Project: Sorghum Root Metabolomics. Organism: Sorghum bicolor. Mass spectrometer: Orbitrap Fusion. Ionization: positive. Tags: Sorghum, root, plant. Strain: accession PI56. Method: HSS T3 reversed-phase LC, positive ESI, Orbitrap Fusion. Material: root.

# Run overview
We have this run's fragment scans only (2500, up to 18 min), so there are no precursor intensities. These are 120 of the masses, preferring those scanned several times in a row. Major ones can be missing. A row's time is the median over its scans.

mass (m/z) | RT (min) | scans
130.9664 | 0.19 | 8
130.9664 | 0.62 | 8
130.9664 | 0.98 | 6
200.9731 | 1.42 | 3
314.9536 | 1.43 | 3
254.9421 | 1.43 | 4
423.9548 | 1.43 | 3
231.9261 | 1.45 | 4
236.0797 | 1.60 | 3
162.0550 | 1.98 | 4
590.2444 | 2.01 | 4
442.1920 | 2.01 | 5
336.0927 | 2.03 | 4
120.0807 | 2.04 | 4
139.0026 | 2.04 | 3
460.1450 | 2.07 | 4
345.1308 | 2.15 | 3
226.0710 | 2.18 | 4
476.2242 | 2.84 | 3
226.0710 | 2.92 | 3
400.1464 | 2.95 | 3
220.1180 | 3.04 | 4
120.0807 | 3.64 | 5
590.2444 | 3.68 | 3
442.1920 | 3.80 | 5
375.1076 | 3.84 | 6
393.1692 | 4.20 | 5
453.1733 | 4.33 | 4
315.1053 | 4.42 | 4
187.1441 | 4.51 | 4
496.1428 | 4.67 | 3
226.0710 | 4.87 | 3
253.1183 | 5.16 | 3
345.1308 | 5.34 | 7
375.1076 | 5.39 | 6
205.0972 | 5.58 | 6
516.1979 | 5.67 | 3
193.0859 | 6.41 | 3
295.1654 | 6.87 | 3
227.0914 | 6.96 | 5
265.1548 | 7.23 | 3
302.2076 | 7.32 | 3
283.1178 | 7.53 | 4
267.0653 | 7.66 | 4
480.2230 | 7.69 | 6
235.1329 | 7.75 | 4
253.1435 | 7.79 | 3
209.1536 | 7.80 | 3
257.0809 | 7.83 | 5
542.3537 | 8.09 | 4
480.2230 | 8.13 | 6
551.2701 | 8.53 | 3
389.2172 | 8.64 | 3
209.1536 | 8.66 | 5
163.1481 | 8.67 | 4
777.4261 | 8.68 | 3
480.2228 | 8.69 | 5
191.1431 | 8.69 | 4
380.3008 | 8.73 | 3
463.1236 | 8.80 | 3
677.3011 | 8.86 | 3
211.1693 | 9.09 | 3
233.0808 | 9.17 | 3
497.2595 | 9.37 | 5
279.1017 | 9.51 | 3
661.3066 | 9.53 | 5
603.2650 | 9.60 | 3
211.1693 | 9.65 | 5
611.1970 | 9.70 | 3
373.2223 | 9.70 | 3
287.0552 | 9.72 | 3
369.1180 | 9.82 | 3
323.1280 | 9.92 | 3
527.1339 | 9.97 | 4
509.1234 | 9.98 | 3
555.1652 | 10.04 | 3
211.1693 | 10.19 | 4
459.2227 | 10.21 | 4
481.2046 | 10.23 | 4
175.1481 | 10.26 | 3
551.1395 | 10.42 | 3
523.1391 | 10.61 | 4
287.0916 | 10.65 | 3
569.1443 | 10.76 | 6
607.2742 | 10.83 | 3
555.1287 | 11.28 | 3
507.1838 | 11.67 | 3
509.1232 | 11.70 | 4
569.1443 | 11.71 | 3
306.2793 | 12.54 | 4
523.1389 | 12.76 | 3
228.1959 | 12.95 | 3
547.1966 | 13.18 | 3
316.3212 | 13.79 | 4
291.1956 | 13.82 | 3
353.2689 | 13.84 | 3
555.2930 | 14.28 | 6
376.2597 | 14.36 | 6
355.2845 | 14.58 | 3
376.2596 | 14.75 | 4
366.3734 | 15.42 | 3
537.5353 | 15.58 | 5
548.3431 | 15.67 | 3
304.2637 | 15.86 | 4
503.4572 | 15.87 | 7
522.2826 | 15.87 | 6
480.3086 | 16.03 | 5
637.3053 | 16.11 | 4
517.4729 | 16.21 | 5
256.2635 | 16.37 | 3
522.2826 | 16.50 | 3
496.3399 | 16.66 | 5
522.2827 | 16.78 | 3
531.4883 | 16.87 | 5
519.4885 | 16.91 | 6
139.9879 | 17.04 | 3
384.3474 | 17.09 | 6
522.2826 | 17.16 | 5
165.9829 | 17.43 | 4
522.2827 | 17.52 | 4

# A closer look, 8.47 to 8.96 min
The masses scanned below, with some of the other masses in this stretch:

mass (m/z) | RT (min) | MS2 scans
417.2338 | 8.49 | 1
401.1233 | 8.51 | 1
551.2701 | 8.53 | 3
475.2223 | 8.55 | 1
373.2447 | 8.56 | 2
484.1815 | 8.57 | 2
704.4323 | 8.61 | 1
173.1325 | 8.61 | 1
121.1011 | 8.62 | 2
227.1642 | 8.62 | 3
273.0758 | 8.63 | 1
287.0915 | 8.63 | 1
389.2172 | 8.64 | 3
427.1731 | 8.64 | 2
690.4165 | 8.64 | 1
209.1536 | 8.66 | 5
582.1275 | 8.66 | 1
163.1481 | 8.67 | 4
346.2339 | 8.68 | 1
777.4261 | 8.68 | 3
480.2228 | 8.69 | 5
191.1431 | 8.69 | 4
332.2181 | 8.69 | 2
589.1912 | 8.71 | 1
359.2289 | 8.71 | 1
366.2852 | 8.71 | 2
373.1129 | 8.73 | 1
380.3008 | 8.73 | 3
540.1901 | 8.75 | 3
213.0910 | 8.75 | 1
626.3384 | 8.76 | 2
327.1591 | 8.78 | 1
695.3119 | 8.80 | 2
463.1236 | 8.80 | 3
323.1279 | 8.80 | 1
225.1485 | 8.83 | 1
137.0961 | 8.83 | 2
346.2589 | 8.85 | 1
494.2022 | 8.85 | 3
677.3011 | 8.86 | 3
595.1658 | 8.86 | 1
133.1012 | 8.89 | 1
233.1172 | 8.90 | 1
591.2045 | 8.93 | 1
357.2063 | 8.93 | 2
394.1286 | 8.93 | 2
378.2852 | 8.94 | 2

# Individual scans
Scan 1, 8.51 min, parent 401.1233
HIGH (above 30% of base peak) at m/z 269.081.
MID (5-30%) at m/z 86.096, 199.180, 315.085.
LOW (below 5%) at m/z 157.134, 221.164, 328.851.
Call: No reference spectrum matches. No formula scored well. Precursor loses C5H8O4 to 269.081. Small ions: 86.096 C5H12N+.

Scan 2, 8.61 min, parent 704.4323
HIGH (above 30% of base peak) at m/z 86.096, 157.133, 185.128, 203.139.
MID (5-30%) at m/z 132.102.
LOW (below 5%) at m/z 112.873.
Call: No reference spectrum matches. No formula scored well. Small ions: 157.133 C8H17N2O+, 132.102 C6H14NO2+, 86.096 C5H12N+.

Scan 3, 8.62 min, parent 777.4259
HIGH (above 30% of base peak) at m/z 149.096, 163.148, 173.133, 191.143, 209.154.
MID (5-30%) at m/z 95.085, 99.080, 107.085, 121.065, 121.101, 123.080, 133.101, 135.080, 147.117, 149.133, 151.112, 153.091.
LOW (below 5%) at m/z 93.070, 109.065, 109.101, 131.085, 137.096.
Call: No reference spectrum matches. No formula scored well. Small ions: 147.117 C11H15+, 135.080 C9H11O+, 133.101 C10H13+, 123.080 C8H11O+, 121.101 C9H13+, 121.065 C8H9O+, 107.085 C8H11+, 99.080 C6H11O+, 95.085 C7H11+.

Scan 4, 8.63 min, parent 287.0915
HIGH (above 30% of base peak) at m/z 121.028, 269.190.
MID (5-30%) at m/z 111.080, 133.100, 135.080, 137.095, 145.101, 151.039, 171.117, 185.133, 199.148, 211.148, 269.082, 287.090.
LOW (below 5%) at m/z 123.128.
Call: Likely formula C16H14O5 ([M+H]+, ion C16H15O5+). Estimated probability 0.82.
Peak formulas, by exact mass: m/z 287.090 precursor | m/z 171.117 C13H15+ | m/z 151.039 C8H7O3+ | m/z 135.080 C9H11O+ | m/z 121.028 C7H5O2+

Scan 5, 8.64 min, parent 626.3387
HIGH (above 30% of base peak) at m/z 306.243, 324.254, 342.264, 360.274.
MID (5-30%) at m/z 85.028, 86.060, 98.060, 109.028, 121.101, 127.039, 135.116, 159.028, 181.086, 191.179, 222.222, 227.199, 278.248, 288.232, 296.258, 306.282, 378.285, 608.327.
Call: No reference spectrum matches. No formula scored well. Small ions: 159.028 C6H7O5+, 135.116 C10H15+, 127.039 C6H7O3+, 121.101 C9H13+, 109.028 C6H5O2+, 98.060 C5H8NO+, 86.060 C4H8NO+, 85.028 C4H5O2+.

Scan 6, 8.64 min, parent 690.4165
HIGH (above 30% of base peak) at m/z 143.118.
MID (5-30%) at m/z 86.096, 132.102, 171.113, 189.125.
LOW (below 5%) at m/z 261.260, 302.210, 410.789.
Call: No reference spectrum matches. No formula scored well. Small ions: 171.113 C8H15N2O2+, 143.118 C7H15N2O+, 132.102 C6H14NO2+, 86.096 C5H12N+.

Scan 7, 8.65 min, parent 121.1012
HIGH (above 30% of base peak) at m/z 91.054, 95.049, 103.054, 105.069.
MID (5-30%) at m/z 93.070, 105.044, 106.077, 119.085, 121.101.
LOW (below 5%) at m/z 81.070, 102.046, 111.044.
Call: Composition C9H13+; not identified further. Some main peaks are unassigned, so the spectrum may be mixed.

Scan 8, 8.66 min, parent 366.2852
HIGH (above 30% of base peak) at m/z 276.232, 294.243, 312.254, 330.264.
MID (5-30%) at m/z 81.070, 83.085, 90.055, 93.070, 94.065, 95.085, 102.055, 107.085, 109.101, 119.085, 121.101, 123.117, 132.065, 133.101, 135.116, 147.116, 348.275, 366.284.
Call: Likely formula C18H39NO6 ([M+H]+, ion C18H40NO6+).

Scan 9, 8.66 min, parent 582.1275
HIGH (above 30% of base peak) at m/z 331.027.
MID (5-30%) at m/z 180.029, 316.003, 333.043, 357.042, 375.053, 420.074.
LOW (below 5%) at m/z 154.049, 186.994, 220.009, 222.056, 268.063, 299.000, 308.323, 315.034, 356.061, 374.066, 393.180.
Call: Likely formula C25H27NO13S ([M+H]+, ion C25H28NO13S+). Estimated probability 0.86.
Peak formulas, by exact mass: m/z 420.074 C19H18NO8S+ | m/z 375.053 C18H15O7S+ | m/z 357.042 C18H13O6S+ | m/z 331.027 C16H11O6S+ | m/z 316.003 C15H8O6S+• | m/z 180.029 C8H6NO4+

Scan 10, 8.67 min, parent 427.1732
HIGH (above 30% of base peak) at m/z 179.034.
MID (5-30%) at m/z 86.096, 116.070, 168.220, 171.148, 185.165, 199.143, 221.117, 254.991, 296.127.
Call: Likely formula C19H32O8 ([M+K]+, ion C19H32KO8+). This ion alone may not settle the call. Estimated probability 0.87.
Peak formulas, by exact mass: m/z 221.117 C13H17O3+ | m/z 179.034 C9H7O4+

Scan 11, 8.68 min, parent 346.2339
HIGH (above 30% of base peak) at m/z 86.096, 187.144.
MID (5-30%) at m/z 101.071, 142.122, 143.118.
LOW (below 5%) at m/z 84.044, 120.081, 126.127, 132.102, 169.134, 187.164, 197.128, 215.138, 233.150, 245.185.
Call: Tentatively Thr-Ile-Leu, CCC(C)C(NC(=O)C(N)C(C)O)C(=O)NC(CC(C)C)C(=O)O or a related isomer (C16H31N3O5, [M+H]+). Estimated probability 0.51. Class: Polypeptides.
Candidates for C16H31N3O5 [M+H]+, with the chance of each: Thr-Ile-Leu, CCC(C)C(NC(=O)C(N)C(C)O)C(=O)NC(CC(C)C)C(=O)O (0.09) | Thr-Ile-Ile, CCC(C)C(NC(=O)C(NC(=O)C(N)C(C)O)C(C)CC)C(=O)O (0.05) | Thr-Leu-Leu, CC(C)CC(NC(=O)C(CC(C)C)NC(=O)C(N)C(C)O)C(=O)O (0.05) | Thr-Leu-Ile, CCC(C)C(NC(=O)C(CC(C)C)NC(=O)C(N)C(C)O)C(=O)O (0.04) | something else (0.77)
Peak formulas, by exact mass: m/z 187.144 C9H19N2O2+ | m/z 169.134 C9H17N2O+ | m/z 143.118 C7H15N2O+ | m/z 142.122 C8H16NO+ | m/z 101.071 C4H9N2O+ | m/z 86.096 C5H12N+

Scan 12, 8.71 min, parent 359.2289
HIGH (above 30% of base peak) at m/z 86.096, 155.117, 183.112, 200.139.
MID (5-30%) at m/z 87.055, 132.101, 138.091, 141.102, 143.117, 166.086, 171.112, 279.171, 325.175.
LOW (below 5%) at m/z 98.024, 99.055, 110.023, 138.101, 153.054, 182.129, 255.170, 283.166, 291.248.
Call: Tentatively Asn-Leu-Ile, CCC(C)C(NC(=O)C(CC(C)C)NC(=O)C(N)CC(N)=O)C(=O)O or a related isomer (C16H30N4O5, [M+H]+). Estimated probability 0.52. Class: Polypeptides.
Peak formulas, by exact mass: m/z 200.139 C9H18N3O2+ | m/z 183.112 C9H15N2O2+ | m/z 171.112 C8H15N2O2+ | m/z 166.086 C9H12NO2+ | m/z 155.117 C8H15N2O+ | m/z 143.117 C7H15N2O+ | m/z 141.102 C7H13N2O+ | m/z 138.091 C8H12NO+ | m/z 132.101 C6H14NO2+ | m/z 87.055 C3H7N2O+ | m/z 86.096 C5H12N+

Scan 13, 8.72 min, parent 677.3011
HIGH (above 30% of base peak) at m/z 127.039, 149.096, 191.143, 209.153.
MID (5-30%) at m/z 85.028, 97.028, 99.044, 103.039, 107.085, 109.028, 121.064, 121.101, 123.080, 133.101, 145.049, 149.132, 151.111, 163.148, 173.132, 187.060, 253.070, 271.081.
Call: Likely formula C31H48O16 ([M+H]+, ion C31H49O16+). Estimated probability 0.80.
Peak formulas, by exact mass: m/z 271.081 C12H15O7+ | m/z 253.070 C12H13O6+ | m/z 209.153 C13H21O2+ | m/z 191.143 C13H19O+ | m/z 187.060 C8H11O5+ | m/z 173.132 C13H17+ | m/z 163.148 C12H19+ | m/z 151.111 C10H15O+ | m/z 149.132 C11H17+ | m/z 149.096 C10H13O+ | m/z 145.049 C6H9O4+ | m/z 133.101 C10H13+ | m/z 127.039 C6H7O3+ | m/z 123.080 C8H11O+ | m/z 121.101 C9H13+ | m/z 121.064 C8H9O+ | m/z 109.028 C6H5O2+ | m/z 107.085 C8H11+ | m/z 103.039 C4H7O3+ | m/z 99.044 C5H7O2+ | m/z 97.028 C5H5O2+ | m/z 85.028 C4H5O2+

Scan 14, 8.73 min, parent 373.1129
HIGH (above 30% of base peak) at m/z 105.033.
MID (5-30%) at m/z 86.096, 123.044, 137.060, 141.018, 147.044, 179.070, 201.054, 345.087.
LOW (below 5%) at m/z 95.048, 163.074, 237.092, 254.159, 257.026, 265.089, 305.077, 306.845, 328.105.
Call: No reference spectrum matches. No formula scored well. Small ions: 141.018 C6H5O4+, 137.060 C8H9O2+, 86.096 C5H12N+.

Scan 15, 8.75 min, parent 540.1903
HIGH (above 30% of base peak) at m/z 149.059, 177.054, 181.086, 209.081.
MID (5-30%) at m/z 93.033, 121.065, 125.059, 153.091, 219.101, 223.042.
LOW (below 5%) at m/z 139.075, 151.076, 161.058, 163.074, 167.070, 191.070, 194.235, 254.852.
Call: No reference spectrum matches. No formula scored well. Small ions: 153.091 C9H13O2+, 125.059 C7H9O2+, 121.065 C8H9O+, 93.033 C6H5O+.

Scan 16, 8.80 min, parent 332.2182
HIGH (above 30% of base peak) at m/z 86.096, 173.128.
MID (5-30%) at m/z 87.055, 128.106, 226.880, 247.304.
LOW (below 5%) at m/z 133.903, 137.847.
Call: Likely formula C15H29N3O5 ([M+H]+, ion C15H30N3O5+). Estimated probability 0.97.
Candidates for C15H29N3O5 [M+H]+, with the chance of each: Ser-Ile-Ile, CCC(C)C(NC(=O)C(NC(=O)C(N)CO)C(C)CC)C(=O)O (0.16) | Ser-Ile-Leu, CCC(C)C(NC(=O)C(N)CO)C(=O)NC(CC(C)C)C(=O)O (0.10) | Ser-Leu-Leu, CC(C)CC(NC(=O)C(CC(C)C)NC(=O)C(N)CO)C(=O)O (0.04) | Ser-Leu-Ile, CCC(C)C(NC(=O)C(CC(C)C)NC(=O)C(N)CO)C(=O)O (0.04) | something else (0.66)
Peak formulas, by exact mass: m/z 173.128 C8H17N2O2+ | m/z 128.106 C7H14NO+ | m/z 87.055 C3H7N2O+ | m/z 86.096 C5H12N+

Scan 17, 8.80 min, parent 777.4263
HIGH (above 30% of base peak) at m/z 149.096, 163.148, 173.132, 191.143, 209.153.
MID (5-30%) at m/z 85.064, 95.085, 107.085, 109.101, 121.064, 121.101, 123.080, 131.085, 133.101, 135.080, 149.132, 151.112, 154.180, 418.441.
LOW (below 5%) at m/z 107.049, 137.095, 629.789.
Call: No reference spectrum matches. No formula scored well. Small ions: 173.132 C13H17+, 163.148 C12H19+, 151.112 C10H15O+, 149.132 C11H17+, 149.096 C10H13O+, 135.080 C9H11O+, 133.101 C10H13+, 131.085 C10H11+, 123.080 C8H11O+, 121.101 C9H13+, 121.064 C8H9O+, 109.101 C8H13+, 107.085 C8H11+, 95.085 C7H11+.

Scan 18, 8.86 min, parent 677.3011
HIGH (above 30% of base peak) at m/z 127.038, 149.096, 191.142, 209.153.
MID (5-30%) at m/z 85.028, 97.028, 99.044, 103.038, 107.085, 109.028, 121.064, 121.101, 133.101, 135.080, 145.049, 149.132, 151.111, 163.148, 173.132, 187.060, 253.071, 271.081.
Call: Likely formula C31H48O16 ([M+H]+, ion C31H49O16+). Estimated probability 0.80.
Peak formulas, by exact mass: m/z 271.081 C12H15O7+ | m/z 209.153 C13H21O2+ | m/z 191.142 C13H19O+ | m/z 187.060 C8H11O5+ | m/z 173.132 C13H17+ | m/z 163.148 C12H19+ | m/z 151.111 C10H15O+ | m/z 149.132 C11H17+ | m/z 149.096 C10H13O+ | m/z 145.049 C6H9O4+ | m/z 135.080 C9H11O+ | m/z 133.101 C10H13+ | m/z 127.038 C6H7O3+ | m/z 121.101 C9H13+ | m/z 121.064 C8H9O+ | m/z 109.028 C6H5O2+ | m/z 107.085 C8H11+ | m/z 103.038 C4H7O3+ | m/z 99.044 C5H7O2+ | m/z 97.028 C5H5O2+ | m/z 85.028 C4H5O2+

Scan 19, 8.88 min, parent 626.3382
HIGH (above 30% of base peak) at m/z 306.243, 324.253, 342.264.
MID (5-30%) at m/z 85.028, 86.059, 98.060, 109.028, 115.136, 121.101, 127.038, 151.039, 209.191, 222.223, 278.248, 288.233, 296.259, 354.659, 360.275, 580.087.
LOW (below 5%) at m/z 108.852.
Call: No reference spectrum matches. No formula scored well. Small ions: 127.038 C6H7O3+, 121.101 C9H13+, 109.028 C6H5O2+, 98.060 C5H8NO+, 86.059 C4H8NO+, 85.028 C4H5O2+.

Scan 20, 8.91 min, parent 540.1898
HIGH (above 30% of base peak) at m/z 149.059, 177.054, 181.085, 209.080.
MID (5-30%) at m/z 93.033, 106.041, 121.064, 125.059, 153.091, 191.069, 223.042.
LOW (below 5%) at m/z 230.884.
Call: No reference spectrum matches. Tentative formulas, best first: C19H35NNaO15+ 0.43; C25H34NO10S+ 0.36. Small ions: 153.091 C9H13O2+, 125.059 C7H9O2+, 121.064 C8H9O+, 93.033 C6H5O+.

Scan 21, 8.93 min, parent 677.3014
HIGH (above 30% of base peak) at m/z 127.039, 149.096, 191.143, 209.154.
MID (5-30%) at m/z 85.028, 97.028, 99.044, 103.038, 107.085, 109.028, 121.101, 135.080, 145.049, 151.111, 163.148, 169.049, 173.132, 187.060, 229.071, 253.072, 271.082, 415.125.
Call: Likely formula C31H48O16 ([M+H]+, ion C31H49O16+). Estimated probability 0.80.
Peak formulas, by exact mass: m/z 229.071 C10H13O6+ | m/z 209.154 C13H21O2+ | m/z 191.143 C13H19O+ | m/z 187.060 C8H11O5+ | m/z 173.132 C13H17+ | m/z 169.049 C8H9O4+ | m/z 163.148 C12H19+ | m/z 151.111 C10H15O+ | m/z 149.096 C10H13O+ | m/z 145.049 C6H9O4+ | m/z 135.080 C9H11O+ | m/z 127.039 C6H7O3+ | m/z 121.101 C9H13+ | m/z 109.028 C6H5O2+ | m/z 107.085 C8H11+ | m/z 103.038 C4H7O3+ | m/z 99.044 C5H7O2+ | m/z 97.028 C5H5O2+ | m/z 85.028 C4H5O2+

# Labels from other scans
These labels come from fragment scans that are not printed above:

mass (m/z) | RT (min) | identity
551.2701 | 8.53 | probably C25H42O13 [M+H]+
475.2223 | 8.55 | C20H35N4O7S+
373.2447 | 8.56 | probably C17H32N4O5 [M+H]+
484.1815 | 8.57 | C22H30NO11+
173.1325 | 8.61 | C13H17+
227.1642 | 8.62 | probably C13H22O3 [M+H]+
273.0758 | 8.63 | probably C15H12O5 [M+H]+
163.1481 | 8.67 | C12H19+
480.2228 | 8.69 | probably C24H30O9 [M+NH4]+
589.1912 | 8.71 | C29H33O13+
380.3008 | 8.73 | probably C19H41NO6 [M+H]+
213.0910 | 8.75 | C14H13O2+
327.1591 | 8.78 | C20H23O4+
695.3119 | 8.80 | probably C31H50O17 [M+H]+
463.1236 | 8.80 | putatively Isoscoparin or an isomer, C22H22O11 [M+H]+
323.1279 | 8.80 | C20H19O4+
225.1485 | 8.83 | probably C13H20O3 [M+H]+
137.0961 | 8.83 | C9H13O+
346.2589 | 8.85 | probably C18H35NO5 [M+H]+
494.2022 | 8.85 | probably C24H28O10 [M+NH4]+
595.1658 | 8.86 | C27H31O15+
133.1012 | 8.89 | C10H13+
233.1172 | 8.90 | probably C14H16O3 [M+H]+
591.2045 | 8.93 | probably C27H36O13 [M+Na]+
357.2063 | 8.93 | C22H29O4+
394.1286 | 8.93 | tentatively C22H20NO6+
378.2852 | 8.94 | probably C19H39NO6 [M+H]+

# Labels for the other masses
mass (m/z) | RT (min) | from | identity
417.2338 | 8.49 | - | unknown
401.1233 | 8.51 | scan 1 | unknown
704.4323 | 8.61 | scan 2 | unknown
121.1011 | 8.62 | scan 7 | probably C9H13+ (the spectrum may be mixed)
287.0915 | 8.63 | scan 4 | probably C16H14O5 [M+H]+
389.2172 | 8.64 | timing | probably [M+H]+ of the molecule that gives 427.1731 (C19H32O8)
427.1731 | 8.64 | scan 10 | probably C19H32O8 [M+K]+
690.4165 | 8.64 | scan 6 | unknown
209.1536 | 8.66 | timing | probably [M+H-H2O]+ of the molecule that gives 227.1642 (C13H22O3)
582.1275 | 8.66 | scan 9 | probably C25H27NO13S [M+H]+
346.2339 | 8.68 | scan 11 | tentatively Thr-Ile-Leu or an isomer, C16H31N3O5 [M+H]+
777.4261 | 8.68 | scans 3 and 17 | unknown
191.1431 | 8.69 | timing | probably [M+H-2H2O]+ of the molecule that gives 227.1642 (C13H22O3)
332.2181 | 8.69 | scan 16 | probably C15H29N3O5 [M+H]+
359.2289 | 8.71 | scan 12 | tentatively Asn-Leu-Ile or an isomer, C16H30N4O5 [M+H]+
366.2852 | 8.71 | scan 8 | probably C18H39NO6 [M+H]+
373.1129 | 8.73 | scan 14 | unknown
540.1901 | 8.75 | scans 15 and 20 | unknown
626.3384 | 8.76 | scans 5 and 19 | unknown
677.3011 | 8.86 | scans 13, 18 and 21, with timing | probably [M+H-H2O]+ of the molecule that gives 695.3119 (C31H50O17)

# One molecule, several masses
- At 8.62 min, 3 masses probably come from one molecule, C13H22O3: 227.1642 [M+H]+, 209.1536 [M+H-H2O]+ and 191.1431 [M+H-2H2O]+.
- At 8.64 min, 2 masses probably come from one molecule, C19H32O8: 427.1731 [M+K]+ and 389.2172 [M+H]+.
- At 8.80 min, 2 masses probably come from one molecule, C31H50O17: 695.3119 [M+H]+ and 677.3011 [M+H-H2O]+.